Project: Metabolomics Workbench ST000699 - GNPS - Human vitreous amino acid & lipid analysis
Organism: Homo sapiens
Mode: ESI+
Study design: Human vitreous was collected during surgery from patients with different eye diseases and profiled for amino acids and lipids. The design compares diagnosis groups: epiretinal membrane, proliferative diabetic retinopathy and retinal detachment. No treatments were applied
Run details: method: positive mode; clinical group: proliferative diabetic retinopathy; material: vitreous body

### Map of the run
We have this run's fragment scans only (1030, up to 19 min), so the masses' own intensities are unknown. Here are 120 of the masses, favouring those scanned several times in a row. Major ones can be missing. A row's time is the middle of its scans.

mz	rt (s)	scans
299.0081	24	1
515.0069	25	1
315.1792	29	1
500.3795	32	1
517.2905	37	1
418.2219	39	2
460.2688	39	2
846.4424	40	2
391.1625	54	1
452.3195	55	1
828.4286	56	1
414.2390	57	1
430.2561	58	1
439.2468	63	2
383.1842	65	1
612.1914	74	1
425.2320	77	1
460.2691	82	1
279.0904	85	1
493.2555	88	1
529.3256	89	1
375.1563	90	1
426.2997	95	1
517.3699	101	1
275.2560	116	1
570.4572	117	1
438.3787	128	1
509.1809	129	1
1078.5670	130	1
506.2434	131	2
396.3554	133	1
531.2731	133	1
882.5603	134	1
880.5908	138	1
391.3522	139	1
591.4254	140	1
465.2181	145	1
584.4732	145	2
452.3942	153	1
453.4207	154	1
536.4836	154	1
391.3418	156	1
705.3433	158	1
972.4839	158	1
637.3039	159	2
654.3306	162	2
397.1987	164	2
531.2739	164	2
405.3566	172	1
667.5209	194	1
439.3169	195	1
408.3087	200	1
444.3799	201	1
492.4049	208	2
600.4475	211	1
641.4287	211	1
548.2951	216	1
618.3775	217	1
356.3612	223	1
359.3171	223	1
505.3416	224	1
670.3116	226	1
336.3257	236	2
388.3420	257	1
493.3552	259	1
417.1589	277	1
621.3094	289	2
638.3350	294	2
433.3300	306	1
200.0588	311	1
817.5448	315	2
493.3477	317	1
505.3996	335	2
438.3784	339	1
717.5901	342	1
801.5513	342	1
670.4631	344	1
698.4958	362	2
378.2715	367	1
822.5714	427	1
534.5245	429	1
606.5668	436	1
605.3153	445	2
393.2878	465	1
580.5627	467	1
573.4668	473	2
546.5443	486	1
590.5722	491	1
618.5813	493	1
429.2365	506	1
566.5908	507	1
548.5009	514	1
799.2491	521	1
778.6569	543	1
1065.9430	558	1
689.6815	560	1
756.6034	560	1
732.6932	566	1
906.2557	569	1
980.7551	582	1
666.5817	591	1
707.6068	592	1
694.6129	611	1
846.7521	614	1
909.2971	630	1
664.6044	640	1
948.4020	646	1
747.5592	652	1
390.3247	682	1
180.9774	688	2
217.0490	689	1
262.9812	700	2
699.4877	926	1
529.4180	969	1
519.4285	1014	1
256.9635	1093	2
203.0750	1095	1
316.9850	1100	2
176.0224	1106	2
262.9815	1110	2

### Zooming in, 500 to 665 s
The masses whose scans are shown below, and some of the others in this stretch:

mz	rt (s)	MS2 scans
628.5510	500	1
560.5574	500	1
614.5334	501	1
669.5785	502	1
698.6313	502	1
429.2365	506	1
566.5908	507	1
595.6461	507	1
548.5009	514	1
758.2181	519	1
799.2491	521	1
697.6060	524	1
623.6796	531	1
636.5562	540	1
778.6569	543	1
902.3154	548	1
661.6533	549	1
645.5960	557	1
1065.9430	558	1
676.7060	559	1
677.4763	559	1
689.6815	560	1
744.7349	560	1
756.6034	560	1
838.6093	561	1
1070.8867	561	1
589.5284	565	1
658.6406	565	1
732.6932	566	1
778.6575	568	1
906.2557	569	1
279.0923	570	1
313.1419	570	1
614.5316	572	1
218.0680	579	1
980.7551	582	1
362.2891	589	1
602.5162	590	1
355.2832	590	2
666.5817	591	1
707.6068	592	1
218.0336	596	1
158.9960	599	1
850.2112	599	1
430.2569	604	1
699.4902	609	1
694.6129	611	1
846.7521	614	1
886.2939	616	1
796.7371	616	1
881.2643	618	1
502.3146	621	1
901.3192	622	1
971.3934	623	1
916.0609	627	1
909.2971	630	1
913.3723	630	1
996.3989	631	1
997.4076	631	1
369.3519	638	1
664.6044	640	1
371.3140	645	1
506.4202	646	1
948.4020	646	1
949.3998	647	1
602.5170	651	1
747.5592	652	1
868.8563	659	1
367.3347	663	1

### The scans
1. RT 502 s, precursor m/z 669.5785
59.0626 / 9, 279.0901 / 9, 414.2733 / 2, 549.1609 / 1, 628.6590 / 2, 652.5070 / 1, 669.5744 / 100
The ion is C39H77N2O6+. This ion alone may not settle the call.

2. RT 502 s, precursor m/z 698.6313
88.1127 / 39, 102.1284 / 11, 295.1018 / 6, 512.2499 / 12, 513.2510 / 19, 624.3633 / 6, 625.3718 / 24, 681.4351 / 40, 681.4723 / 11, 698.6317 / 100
Low-mass fragments fit 102.1284 C6H16N+, 88.1127 C5H14N+.

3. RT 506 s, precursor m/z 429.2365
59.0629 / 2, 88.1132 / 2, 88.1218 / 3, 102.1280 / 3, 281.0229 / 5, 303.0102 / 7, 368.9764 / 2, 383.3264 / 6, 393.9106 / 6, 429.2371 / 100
Low-mass fragments fit 102.1280 C6H16N+, 88.1132 C5H14N+.

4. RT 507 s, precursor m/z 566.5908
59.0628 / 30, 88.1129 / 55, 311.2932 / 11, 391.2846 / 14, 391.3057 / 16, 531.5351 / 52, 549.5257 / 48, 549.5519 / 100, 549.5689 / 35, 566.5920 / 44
Low-mass fragments fit 88.1129 C5H14N+. Formula candidates: C37H76NO2+ 0.31.

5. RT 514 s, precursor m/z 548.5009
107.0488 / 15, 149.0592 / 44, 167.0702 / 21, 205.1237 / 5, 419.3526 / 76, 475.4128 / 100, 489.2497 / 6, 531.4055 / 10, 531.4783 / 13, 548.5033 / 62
[M+NH4]+ of C35H62O3; probably Irganox 1076, CCCCCCCCCCCCCCCCCCOC(=O)CCc1cc(C(C)(C)C)c(O)c(C(C)(C)C)c1 or a near isomer.
Candidates for C35H62O3 [M+NH4]+, with the chance of each:
  44% Irganox 1076, CCCCCCCCCCCCCCCCCCOC(=O)CCc1cc(C(C)(C)C)c(O)c(C(C)(C)C)c1
  3% octadecyl 3-(2,3-ditert-butyl-4-hydroxyphenyl)propanoate, CCCCCCCCCCCCCCCCCCOC(=O)CCc1ccc(O)c(C(C)(C)C)c1C(C)(C)C
  53% something else
Peak formulas, by exact mass:
  107.0488: C7H7O+
  149.0592: C9H9O2+
  167.0702: C9H11O3+
  205.1237: C13H17O2+
  419.3526: C27H47O3+
  475.4128: C31H55O3+ (C4H11N lost)
  531.4783: C35H63O3+ (NH3 lost)
  548.5033: precursor

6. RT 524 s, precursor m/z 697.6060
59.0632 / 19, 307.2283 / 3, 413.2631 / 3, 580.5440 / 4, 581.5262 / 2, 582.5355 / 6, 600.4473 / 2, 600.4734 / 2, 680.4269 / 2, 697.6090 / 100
Tentative composition C41H81N2O6+. This ion alone may not settle the call.

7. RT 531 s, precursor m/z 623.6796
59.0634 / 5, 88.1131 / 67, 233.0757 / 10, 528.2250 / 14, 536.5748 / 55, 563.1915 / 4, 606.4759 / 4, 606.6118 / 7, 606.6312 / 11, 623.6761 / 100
Low-mass fragments fit 88.1131 C5H14N+. Formula candidates: C41H87N2O+ 0.10.

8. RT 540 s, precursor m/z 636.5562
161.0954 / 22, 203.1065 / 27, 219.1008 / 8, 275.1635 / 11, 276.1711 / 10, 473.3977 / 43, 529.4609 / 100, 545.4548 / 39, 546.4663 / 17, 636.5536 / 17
Tentative composition C39H74NO5+. Some main peaks are unassigned, so the spectrum may be mixed.

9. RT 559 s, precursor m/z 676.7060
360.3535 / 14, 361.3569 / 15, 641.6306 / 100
Likely inorganic or metal-containing ion.

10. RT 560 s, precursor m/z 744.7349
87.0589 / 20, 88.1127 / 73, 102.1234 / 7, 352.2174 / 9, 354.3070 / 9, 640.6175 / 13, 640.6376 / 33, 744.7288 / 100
Formula candidates: C48H94N3O2+ 0.51. If C48H94N3O2+: assigned ions: 640.6376 C44H82NO+, 88.1127 C5H14N+.

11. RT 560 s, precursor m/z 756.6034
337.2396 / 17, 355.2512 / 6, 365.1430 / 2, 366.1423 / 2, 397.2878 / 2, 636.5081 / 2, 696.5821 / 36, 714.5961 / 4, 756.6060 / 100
Neutral losses: C2H2O to 714.5961, C2H4O2 to 696.5821. Formula candidates: C43H82NO9+ 0.13.

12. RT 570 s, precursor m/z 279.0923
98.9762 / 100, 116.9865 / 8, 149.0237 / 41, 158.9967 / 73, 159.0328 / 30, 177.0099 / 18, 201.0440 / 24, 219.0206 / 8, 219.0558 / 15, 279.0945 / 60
Likely metal adduct ion.

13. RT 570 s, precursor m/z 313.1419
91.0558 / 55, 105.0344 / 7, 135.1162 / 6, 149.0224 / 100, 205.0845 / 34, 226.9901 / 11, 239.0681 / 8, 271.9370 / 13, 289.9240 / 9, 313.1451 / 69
Tentative composition C19H21O4+. This spectrum alone may not be enough to confirm it.

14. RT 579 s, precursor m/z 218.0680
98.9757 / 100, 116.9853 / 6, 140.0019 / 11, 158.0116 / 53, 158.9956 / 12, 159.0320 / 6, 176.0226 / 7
Probably not a sample metabolite as such: calcium adduct ion, CaC5H17NO4Na+.

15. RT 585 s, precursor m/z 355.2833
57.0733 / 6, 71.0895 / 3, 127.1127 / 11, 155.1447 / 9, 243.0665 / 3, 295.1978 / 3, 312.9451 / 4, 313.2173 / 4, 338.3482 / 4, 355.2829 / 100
Tentative composition C21H39O4+. A better scan would help confirm this.

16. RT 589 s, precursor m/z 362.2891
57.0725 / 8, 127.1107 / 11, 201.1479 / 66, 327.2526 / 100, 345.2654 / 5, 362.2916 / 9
C19H40NO5+; most likely C19H36O5 as [M+NH4]+. No structure assigned. Likely class: Glycerolipids.
Peak formulas, by exact mass:
  127.1107: C8H15O+
  201.1479: C11H21O3+
  327.2526: C19H35O4+ (H2O + NH3 lost)
  345.2654: C19H37O5+ (NH3 lost)
  362.2916: precursor

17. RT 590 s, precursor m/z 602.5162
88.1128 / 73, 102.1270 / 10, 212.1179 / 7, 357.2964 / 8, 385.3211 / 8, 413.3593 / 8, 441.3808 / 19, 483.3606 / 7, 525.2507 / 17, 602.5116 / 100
Low-mass fragments fit 102.1270 C6H16N+, 88.1128 C5H14N+.

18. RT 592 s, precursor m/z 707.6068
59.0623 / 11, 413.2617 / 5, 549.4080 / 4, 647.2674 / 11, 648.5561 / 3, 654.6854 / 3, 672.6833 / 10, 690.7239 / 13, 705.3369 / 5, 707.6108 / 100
Tentative composition C46H79N2O3+. This ion alone may not settle the call.

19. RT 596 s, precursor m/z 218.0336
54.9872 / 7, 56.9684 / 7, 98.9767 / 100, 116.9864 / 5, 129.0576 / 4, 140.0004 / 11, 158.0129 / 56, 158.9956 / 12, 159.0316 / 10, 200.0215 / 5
Probably not a sample metabolite as such: calcium adduct ion, CaC6H12NO5+.

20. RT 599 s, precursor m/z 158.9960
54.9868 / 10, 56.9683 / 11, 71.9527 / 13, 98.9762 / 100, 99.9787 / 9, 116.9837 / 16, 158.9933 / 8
Likely inorganic or metal-containing ion.

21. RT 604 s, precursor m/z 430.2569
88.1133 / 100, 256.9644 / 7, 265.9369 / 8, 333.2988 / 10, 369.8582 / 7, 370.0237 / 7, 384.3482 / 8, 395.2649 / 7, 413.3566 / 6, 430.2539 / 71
Low-mass fragments fit 88.1133 C5H14N+.

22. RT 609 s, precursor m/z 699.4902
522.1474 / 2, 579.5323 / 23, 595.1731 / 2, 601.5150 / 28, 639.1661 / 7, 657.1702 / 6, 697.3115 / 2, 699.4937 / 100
C37H73NaO8P+; most likely C37H73O8P as [M+Na]+. No structure assigned.
Peak formulas, by exact mass:
  579.5323: C35H72NaO4+
  601.5150: C37H70NaO4+ (H3PO4 lost)
  699.4937: precursor

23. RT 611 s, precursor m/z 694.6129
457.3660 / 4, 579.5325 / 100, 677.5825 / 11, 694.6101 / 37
Formula candidates: C41H80N3O5+ 0.10.

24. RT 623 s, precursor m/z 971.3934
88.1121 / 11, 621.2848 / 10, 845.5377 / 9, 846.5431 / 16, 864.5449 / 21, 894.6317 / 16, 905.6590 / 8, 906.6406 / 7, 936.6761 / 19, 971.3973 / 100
Low-mass fragments fit 88.1121 C5H14N+.

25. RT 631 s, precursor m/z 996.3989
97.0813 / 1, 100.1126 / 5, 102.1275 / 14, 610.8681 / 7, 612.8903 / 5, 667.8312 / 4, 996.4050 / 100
Low-mass fragments fit 102.1275 C6H16N+, 100.1126 C6H14N+.

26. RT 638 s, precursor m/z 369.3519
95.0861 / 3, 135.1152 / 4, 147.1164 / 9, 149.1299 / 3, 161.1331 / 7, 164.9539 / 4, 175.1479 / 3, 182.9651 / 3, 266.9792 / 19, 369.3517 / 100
The ion is C27H45+. A better scan would help confirm this.

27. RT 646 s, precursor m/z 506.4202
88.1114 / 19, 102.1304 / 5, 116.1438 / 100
Formula candidates: C31H56NO4+ 0.66. If C31H56NO4+: peaks explained: 116.1438 C7H18N+, 88.1114 C5H14N+.

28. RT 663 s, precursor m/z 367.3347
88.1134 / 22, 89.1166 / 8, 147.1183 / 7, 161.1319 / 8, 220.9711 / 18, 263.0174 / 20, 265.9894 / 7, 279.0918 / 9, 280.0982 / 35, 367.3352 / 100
No annotation.

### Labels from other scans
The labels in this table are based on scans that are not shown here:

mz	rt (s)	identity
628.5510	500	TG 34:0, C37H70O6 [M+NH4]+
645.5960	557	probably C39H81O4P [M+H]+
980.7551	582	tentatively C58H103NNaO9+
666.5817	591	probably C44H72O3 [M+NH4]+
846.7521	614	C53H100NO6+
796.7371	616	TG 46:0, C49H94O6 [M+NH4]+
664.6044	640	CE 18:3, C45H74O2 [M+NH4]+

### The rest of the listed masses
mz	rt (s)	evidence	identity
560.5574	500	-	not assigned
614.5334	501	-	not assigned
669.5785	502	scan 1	probably C39H77N2O6+
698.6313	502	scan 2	not assigned
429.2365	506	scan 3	not assigned
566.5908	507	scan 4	not assigned
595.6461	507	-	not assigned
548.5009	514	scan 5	likely Irganox 1076 or an isomer, C35H62O3 [M+NH4]+, usually a lab contaminant
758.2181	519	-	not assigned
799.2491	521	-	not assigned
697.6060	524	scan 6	tentatively C41H81N2O6+
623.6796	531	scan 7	not assigned
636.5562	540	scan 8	tentatively C39H74NO5+ (the spectrum may be mixed)
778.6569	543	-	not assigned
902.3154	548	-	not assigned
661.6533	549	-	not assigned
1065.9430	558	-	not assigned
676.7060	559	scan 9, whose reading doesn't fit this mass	not assigned
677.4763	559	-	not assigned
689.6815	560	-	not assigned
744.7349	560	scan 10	not assigned
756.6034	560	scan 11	not assigned
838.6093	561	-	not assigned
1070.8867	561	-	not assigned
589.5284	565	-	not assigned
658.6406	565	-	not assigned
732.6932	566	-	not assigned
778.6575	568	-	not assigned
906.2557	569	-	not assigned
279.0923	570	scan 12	probably a metal adduct ion
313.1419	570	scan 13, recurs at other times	tentatively C19H21O4+ (perhaps background, or a peak's tail)
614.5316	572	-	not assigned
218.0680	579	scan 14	probably a calcium adduct ion
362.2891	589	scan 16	probably C19H36O5 [M+NH4]+
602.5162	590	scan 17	not assigned
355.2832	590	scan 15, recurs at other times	tentatively C21H39O4+ (perhaps background, or a peak's tail)
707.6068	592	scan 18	tentatively C46H79N2O3+
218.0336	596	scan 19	probably a calcium adduct ion
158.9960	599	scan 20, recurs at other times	probably an inorganic or metal-containing ion (perhaps background, or a peak's tail)
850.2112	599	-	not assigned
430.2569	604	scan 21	not assigned
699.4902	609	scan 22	probably C37H73O8P [M+Na]+
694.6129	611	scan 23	not assigned
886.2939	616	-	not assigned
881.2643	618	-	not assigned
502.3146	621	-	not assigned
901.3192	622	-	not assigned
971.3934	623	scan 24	not assigned
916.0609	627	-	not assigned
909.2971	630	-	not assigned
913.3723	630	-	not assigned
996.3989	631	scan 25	not assigned
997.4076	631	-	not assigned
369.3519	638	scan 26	probably C27H45+
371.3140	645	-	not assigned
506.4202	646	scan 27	not assigned
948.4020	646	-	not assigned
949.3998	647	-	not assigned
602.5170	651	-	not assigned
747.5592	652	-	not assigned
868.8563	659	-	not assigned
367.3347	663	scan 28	not assigned